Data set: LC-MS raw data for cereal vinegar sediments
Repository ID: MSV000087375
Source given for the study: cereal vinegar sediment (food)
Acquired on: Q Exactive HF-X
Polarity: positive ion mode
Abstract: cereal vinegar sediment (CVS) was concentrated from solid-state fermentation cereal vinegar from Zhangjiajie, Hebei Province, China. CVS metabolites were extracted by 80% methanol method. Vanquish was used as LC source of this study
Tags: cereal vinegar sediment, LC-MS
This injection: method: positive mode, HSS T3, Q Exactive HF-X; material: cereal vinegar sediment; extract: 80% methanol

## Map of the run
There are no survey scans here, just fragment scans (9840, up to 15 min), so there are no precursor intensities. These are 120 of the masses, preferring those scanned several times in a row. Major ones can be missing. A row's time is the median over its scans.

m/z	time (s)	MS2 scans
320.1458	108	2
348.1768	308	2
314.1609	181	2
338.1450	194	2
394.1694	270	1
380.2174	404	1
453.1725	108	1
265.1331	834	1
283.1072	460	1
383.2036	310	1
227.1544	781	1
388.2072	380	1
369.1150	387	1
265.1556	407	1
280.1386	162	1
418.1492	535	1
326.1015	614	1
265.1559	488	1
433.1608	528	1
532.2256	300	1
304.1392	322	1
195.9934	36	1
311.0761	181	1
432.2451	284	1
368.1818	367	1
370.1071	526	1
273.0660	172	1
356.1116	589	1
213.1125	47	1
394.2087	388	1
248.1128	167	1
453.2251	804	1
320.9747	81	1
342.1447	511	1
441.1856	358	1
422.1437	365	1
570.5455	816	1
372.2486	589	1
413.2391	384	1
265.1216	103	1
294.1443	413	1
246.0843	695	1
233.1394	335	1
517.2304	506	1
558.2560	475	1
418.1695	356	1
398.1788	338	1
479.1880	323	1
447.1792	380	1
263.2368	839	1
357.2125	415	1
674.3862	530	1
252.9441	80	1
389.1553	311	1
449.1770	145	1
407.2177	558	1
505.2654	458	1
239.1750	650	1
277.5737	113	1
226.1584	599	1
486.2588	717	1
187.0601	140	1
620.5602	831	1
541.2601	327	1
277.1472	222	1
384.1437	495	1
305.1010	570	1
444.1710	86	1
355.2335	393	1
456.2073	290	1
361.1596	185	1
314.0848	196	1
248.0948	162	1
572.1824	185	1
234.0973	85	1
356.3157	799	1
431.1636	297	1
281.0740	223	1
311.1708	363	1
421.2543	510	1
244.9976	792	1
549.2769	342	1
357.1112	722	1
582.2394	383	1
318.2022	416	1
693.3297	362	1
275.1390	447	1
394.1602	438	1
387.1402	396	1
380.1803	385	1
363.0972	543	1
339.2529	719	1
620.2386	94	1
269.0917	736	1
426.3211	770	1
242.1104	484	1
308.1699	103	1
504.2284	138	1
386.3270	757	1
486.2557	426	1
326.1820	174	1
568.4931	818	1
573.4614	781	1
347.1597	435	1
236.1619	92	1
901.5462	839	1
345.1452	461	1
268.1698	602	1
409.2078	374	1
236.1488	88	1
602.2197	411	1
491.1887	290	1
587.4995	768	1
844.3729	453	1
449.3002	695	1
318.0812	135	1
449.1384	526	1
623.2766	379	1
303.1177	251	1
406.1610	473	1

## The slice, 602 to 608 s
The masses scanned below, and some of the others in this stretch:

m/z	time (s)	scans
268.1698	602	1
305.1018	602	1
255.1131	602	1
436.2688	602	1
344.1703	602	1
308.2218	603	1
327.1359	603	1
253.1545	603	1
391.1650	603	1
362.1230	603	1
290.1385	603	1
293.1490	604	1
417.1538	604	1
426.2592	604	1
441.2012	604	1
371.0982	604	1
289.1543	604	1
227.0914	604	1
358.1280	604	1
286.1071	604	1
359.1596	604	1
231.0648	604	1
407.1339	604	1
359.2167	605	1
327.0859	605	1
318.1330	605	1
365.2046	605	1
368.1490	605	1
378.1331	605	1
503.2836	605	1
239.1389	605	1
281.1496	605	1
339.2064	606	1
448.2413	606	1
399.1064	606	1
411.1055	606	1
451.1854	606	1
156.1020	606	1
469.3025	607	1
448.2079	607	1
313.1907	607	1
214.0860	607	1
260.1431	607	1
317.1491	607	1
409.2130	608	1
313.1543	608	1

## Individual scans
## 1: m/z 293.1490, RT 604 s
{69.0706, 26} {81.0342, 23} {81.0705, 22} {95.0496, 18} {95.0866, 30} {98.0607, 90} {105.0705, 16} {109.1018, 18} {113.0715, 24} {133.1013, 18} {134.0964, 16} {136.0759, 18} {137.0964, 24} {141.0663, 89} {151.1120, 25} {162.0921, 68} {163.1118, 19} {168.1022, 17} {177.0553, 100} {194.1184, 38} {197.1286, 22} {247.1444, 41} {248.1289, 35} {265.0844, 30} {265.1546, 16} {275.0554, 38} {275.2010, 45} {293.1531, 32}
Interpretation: Best ion formula, uncertain: C15H21N2O4+. Another ion of the same compound would help confirm this. Confidence 0.84.
Peaks:
- 69.0706 = C5H9+
- 81.0342 = C5H5O+
- 81.0705 = C6H9+
- 95.0496 = C6H7O+
- 95.0866 = C7H11+
- 98.0607 = C5H8NO+
- 105.0705 = C8H9+
- 109.1018 = C8H13+
- 113.0715 = C5H9N2O+
- 133.1013 = C10H13+
- 134.0964 = C9H12N+
- 136.0759 = C8H10NO+
- 137.0964 = C9H13O+
- 141.0663 = C6H9N2O2+
- 151.1120 = C10H15O+
- 162.0921 = C10H12NO+
- 163.1118 = C11H15O+
- 168.1022 = C9H14NO2+
- 177.0553 = C10H9O3+
- 194.1184 = C11H16NO2+
- 197.1286 = C10H17N2O2+
- 247.1444 = C14H19N2O2+
- 248.1289 = C14H18NO3+
- 293.1531 = C15H21N2O4+ precursor

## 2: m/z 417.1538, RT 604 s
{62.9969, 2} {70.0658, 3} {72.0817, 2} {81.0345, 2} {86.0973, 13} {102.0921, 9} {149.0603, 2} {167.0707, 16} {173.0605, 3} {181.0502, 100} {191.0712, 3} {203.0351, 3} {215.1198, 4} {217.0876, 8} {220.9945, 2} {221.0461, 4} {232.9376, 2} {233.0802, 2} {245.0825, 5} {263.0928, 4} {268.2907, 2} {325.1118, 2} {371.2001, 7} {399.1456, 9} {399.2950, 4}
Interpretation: Fragments with one fitting formula: 102.0921 C5H12NO+, 86.0973 C5H12N+.

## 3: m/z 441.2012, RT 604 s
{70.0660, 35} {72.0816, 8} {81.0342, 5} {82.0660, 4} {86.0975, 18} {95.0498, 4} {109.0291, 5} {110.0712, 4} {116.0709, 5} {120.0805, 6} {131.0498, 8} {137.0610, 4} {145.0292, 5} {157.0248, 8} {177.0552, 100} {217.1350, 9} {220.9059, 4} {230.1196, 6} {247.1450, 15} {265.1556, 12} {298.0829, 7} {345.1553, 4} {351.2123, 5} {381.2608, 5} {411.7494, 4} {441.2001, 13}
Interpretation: Ion C24H29N2O6+, likely [M+H]+ of C24H28N2O6; structure open. Confidence 0.85.
Peaks:
- 70.0660 = C4H8N+
- 72.0816 = C4H10N+
- 81.0342 = C5H5O+
- 86.0975 = C5H12N+
- 109.0291 = C6H5O2+
- 116.0709 = C5H10NO2+
- 120.0805 = C8H10N+
- 131.0498 = C9H7O+
- 145.0292 = C9H5O2+
- 157.0248 = C5H5N2O4+
- 177.0552 = C10H9O3+
- 217.1350 = C13H17N2O+
- 230.1196 = C14H16NO2+
- 247.1450 = C14H19N2O2+
- 265.1556 = C14H21N2O3+
- 441.2001 = C24H29N2O6+ precursor
Chance of each structure for C24H28N2O6 [M+H]+:
- Diferuloyl putrescine, COc1cc(C=CC(=O)NCCCCNC(=O)C=Cc2ccc(O)c(OC)c2)ccc1O, p=0.31
- other, p=0.69

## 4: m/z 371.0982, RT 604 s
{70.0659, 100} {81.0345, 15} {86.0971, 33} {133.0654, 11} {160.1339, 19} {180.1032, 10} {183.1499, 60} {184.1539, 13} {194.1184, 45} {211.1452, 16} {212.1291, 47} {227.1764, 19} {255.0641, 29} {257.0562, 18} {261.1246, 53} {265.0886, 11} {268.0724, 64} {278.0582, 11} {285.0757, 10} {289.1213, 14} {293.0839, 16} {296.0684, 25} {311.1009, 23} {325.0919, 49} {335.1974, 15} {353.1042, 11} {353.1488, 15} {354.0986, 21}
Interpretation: Losses from the precursor: C2H5NO2 to 296.0684. Fragments with one fitting formula: 160.1339 C8H18NO2+, 86.0971 C5H12N+, 70.0659 C4H8N+. Commonly read as 86.0971 (leucine or isoleucine immonium), 70.0659 (proline immonium), though other structures fit.

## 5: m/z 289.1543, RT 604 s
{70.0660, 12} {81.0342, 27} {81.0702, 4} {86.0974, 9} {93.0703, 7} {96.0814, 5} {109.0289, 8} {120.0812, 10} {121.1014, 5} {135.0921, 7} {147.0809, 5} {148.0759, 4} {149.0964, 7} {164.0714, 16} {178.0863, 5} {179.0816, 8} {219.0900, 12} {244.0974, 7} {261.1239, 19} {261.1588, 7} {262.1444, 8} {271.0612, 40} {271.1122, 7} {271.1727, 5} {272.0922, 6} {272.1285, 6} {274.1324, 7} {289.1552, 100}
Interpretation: Composition C16H21N2O3+; not identified further. A better scan would help confirm this. Confidence 0.96.
Peaks:
- 70.0660 = C4H8N+
- 81.0342 = C5H5O+
- 81.0702 = C6H9+
- 86.0974 = C5H12N+
- 93.0703 = C7H9+
- 96.0814 = C6H10N+
- 109.0289 = C6H5O2+
- 120.0812 = C8H10N+
- 121.1014 = C9H13+
- 135.0921 = C8H11N2+
- 147.0809 = C10H11O+
- 148.0759 = C9H10NO+
- 149.0964 = C10H13O+
- 164.0714 = C9H10NO2+
- 178.0863 = C10H12NO2+
- 179.0816 = C9H11N2O2+
- 219.0900 = C12H13NO3+•
- 244.0974 = C14H14NO3+
- 261.1239 = C14H17N2O3+
- 262.1444 = C15H20NO3+
- 272.1285 = C16H18NO3+
- 274.1324 = C15H18N2O3+•
- 289.1552 = C16H21N2O3+ precursor

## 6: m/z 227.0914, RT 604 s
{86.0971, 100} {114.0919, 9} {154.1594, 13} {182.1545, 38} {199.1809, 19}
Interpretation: No confident match or formula.

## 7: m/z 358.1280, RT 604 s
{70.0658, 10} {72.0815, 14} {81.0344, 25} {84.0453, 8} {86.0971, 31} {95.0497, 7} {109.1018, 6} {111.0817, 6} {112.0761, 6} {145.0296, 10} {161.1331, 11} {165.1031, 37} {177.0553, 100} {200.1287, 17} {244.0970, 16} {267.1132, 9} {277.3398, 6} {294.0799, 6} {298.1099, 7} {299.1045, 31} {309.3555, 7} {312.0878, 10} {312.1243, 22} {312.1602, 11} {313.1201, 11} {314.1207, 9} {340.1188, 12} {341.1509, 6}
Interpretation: Ion C19H20NO6+, likely [M+H]+ of C19H19NO6; structure open. Confidence 0.72.
Peaks:
- 70.0658 = C4H8N+
- 72.0815 = C4H10N+
- 81.0344 = C5H5O+
- 84.0453 = C4H6NO+
- 86.0971 = C5H12N+
- 95.0497 = C6H7O+
- 109.1018 = C8H13+
- 111.0817 = C7H11O+
- 112.0761 = C6H10NO+
- 145.0296 = C9H5O2+
- 177.0553 = C10H9O3+
- 244.0970 = C14H14NO3+
- 312.0878 = C17H14NO5+
- 312.1243 = C18H18NO4+
- 340.1188 = C19H18NO5+
Chance of each structure for C19H19NO6 [M+H]+:
- COc1cc(C=CC(=O)NC(Cc2ccc(O)cc2)C(=O)O)ccc1O, p=0.19
- other, p=0.81

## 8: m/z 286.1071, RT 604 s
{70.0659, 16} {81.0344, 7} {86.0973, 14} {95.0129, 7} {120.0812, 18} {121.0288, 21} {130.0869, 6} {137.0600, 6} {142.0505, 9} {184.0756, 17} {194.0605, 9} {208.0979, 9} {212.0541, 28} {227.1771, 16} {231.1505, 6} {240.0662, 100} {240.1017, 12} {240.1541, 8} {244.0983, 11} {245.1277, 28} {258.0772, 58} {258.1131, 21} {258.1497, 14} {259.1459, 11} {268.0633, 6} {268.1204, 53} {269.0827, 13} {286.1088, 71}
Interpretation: Composition C16H16NO4+; not identified further. Confidence 0.97.
Peaks:
- 70.0659 = C4H8N+
- 81.0344 = C5H5O+
- 95.0129 = C5H3O2+
- 120.0812 = C8H10N+
- 121.0288 = C7H5O2+
- 137.0600 = C8H9O2+
- 142.0505 = C6H8NO3+
- 184.0756 = C12H10NO+
- 194.0605 = C13H8NO+
- 240.0662 = C14H10NO3+
- 244.0983 = C14H14NO3+
- 258.0772 = C14H12NO4+
- 258.1131 = C15H16NO3+
- 269.0827 = C16H13O4+
- 286.1088 = C16H16NO4+ precursor

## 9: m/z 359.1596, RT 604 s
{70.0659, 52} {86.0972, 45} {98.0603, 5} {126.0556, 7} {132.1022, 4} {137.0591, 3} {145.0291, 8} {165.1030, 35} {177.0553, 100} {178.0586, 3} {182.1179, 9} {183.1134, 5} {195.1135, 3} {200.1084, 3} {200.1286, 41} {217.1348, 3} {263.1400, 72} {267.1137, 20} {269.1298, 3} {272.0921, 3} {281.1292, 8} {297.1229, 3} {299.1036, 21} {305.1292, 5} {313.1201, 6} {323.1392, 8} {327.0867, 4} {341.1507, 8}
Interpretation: Best ion formula, uncertain: C19H23N2O5+. Confidence 0.56.
Peaks:
- 70.0659 = C4H8N+
- 86.0972 = C5H12N+
- 98.0603 = C5H8NO+
- 126.0556 = C6H8NO2+
- 145.0291 = C9H5O2+
- 165.1030 = C9H13N2O+
- 177.0553 = C10H9O3+
- 182.1179 = C10H16NO2+
- 183.1134 = C9H15N2O2+
- 200.1286 = C10H18NO3+
- 263.1400 = C14H19N2O3+
- 267.1137 = C16H15N2O2+
- 281.1292 = C17H17N2O2+
- 299.1036 = C16H15N2O4+
- 305.1292 = C19H17N2O2+
- 313.1201 = C17H17N2O4+
- 341.1507 = C19H21N2O4+

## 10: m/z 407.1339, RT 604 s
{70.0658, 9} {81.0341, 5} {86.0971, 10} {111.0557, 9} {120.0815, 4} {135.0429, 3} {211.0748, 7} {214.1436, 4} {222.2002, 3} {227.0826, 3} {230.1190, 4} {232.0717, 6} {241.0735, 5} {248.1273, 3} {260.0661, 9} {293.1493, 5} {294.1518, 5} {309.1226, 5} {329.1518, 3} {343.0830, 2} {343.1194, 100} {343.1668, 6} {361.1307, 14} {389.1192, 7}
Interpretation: Ion C21H19N4O5+, likely [M+H]+ of C21H18N4O5; structure open. A better scan would help confirm this. Confidence 0.75.
Peaks:
- 70.0658 = C4H8N+
- 81.0341 = C5H5O+
- 111.0557 = C5H7N2O+
- 120.0815 = C8H10N+
- 241.0735 = C12H9N4O2+
- 343.1194 = C20H15N4O2+
- 361.1307 = C20H17N4O3+

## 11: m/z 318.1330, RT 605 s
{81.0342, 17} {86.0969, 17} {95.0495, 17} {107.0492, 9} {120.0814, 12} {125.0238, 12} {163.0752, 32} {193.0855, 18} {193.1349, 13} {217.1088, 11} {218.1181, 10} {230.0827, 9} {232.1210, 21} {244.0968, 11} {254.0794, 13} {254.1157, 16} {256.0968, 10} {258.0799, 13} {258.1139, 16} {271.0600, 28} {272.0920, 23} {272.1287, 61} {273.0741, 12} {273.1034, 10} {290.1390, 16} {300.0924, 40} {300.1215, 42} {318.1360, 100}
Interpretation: Best ion formula, uncertain: C17H20NO5+.

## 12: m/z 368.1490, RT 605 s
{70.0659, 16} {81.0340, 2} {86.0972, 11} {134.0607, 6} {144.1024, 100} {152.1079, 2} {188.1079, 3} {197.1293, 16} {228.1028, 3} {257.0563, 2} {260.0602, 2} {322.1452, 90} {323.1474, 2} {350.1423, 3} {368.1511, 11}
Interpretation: Best ion formula, uncertain: C21H22NO5+. Confidence 0.69.
Peaks:
- 70.0659 = C4H8N+
- 86.0972 = C5H12N+
- 134.0607 = C8H8NO+
- 144.1024 = C7H14NO2+
- 322.1452 = C20H20NO3+
- 368.1511 = C21H22NO5+ precursor

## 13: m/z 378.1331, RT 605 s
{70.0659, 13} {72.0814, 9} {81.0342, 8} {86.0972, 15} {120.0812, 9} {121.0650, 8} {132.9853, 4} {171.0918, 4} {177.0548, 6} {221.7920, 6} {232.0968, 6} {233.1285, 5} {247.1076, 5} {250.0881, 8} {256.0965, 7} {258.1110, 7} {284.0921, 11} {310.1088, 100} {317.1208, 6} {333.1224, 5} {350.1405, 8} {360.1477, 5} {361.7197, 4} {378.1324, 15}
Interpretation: Fragments with one fitting formula: 121.0650 C8H9O+, 120.0812 C8H10N+, 86.0972 C5H12N+, 81.0342 C5H5O+, 72.0814 C4H10N+, 70.0659 C4H8N+. Commonly read as 86.0972 (leucine or isoleucine immonium), though other structures fit.

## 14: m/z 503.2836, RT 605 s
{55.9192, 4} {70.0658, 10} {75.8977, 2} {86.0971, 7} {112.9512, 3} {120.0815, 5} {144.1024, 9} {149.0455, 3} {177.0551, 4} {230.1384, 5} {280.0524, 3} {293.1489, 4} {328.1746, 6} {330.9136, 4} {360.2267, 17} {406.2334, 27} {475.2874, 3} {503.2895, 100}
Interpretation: Formula candidates: C24H40N4NaO6+ 0.10. Fragments with one fitting formula: 149.0455 C5H9O5+, 144.1024 C7H14NO2+, 120.0815 C8H10N+, 86.0971 C5H12N+, 70.0658 C4H8N+. Commonly read as 120.0815 (phenylalanine immonium), 86.0971 (leucine or isoleucine immonium), 70.0658 (proline immonium), though other structures fit.

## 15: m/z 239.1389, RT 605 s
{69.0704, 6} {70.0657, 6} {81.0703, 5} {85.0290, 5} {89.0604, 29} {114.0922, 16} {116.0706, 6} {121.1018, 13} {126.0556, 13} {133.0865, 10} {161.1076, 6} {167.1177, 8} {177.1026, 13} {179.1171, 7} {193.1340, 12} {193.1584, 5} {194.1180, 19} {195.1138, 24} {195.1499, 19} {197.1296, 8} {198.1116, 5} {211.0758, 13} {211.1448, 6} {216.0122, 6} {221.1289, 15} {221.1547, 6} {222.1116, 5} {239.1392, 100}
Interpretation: Composition C12H19N2O3+; not identified further. Confidence 0.92.
Peaks:
- 69.0704 = C5H9+
- 70.0657 = C4H8N+
- 81.0703 = C6H9+
- 85.0290 = C4H5O2+
- 114.0922 = C6H12NO+
- 116.0706 = C5H10NO2+
- 121.1018 = C9H13+
- 126.0556 = C6H8NO2+
- 161.1076 = C10H13N2+
- 167.1177 = C9H15N2O+
- 177.1026 = C10H13N2O+
- 193.1340 = C11H17N2O+
- 194.1180 = C11H16NO2+
- 195.1138 = C10H15N2O2+
- 195.1499 = C11H19N2O+
- 197.1296 = C10H17N2O2+
- 211.1448 = C11H19N2O2+
- 221.1289 = C12H17N2O2+
- 239.1392 = C12H19N2O3+ precursor

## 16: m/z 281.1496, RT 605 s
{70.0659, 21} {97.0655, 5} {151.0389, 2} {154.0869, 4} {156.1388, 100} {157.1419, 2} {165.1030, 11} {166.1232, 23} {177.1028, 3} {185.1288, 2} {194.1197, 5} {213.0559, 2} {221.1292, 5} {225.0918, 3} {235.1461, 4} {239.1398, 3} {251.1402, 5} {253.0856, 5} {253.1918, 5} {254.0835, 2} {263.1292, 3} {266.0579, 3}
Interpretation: Best ion formula, uncertain: C14H21N2O4+. Confidence 0.74.
Peaks:
- 70.0659 = C4H8N+
- 97.0655 = C6H9O+
- 154.0869 = C8H12NO2+
- 156.1388 = C9H18NO+
- 165.1030 = C9H13N2O+
- 166.1232 = C10H16NO+
- 221.1292 = C12H17N2O2+
- 251.1402 = C13H19N2O3+

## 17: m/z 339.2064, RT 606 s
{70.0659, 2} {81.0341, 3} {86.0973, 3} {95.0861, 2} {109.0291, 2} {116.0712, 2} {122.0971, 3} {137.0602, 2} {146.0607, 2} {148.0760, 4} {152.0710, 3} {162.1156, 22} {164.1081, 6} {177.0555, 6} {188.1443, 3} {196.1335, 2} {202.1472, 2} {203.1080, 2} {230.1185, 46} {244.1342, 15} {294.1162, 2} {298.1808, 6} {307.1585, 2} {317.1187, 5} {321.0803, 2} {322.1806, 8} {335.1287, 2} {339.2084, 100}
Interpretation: Best ion formula, uncertain: C21H27N2O2+. Confidence 0.84.
Peaks:
- 70.0659 = C4H8N+
- 81.0341 = C5H5O+
- 86.0973 = C5H12N+
- 95.0861 = C7H11+
- 109.0291 = C6H5O2+
- 116.0712 = C5H10NO2+
- 122.0971 = C8H12N+
- 137.0602 = C8H9O2+
- 146.0607 = C9H8NO+
- 148.0760 = C9H10NO+
- 152.0710 = C8H10NO2+
- 162.1156 = C10H14N2+•
- 164.1081 = C10H14NO+
- 188.1443 = C13H18N+
- 196.1335 = C11H18NO2+
- 203.1080 = C13H15O2+
- 230.1185 = C14H16NO2+
- 244.1342 = C15H18NO2+
- 298.1808 = C19H24NO2+
- 322.1806 = C21H24NO2+
- 339.2084 = C21H27N2O2+ precursor

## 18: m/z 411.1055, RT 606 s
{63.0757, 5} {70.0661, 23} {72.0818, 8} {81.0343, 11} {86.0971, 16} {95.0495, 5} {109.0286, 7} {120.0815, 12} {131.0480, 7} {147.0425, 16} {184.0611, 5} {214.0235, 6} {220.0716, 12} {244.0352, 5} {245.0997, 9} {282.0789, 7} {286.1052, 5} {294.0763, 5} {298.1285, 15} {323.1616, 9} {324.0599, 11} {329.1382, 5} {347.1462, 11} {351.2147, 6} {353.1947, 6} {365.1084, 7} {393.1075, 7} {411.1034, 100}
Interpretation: Fragments with one fitting formula: 120.0815 C8H10N+, 109.0286 C6H5O2+, 95.0495 C6H7O+, 86.0971 C5H12N+, 81.0343 C5H5O+. Commonly read as 120.0815 (phenylalanine immonium), 86.0971 (leucine or isoleucine immonium), though other structures fit.

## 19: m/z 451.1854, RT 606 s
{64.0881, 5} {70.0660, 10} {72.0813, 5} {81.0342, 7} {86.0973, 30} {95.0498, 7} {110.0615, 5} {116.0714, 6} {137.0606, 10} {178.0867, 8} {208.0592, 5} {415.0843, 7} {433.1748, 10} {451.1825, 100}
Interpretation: Fragments with one fitting formula: 137.0606 C8H9O2+, 116.0714 C5H10NO2+, 95.0498 C6H7O+, 86.0973 C5H12N+, 81.0342 C5H5O+, 72.0813 C4H10N+, 70.0660 C4H8N+. Commonly read as 86.0973 (leucine or isoleucine immonium), 70.0660 (proline immonium), though other structures fit.

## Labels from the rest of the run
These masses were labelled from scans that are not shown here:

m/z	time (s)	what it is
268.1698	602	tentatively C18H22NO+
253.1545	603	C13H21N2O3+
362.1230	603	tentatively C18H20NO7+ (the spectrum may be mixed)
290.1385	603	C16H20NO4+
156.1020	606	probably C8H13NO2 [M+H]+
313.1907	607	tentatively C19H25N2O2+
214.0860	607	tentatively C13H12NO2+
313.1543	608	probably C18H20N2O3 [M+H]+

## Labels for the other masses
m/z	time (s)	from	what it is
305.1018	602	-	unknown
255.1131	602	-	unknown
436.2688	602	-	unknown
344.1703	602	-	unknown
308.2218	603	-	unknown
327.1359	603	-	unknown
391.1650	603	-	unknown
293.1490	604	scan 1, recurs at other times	tentatively C15H21N2O4+ (perhaps background, or a peak's tail)
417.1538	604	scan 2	unknown
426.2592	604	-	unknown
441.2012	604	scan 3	probably C24H28N2O6 [M+H]+
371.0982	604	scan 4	unknown
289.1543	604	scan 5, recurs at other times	probably C16H21N2O3+ (perhaps background, or a peak's tail)
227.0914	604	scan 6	unknown
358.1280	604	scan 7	probably C19H19NO6 [M+H]+
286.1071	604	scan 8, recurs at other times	C16H16NO4+ (perhaps background, or a peak's tail)
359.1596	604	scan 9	tentatively C19H23N2O5+
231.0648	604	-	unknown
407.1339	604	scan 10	probably C21H18N4O5 [M+H]+
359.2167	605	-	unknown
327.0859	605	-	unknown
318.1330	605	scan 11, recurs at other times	tentatively C17H20NO5+ (perhaps background, or a peak's tail)
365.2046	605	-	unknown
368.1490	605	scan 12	tentatively C21H22NO5+
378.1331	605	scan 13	unknown
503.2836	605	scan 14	unknown
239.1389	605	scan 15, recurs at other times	C12H19N2O3+ (perhaps background, or a peak's tail)
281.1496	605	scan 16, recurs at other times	tentatively C14H21N2O4+ (perhaps background, or a peak's tail)
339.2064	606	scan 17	tentatively C21H27N2O2+
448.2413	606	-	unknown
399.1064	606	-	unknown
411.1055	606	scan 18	unknown
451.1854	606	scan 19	unknown
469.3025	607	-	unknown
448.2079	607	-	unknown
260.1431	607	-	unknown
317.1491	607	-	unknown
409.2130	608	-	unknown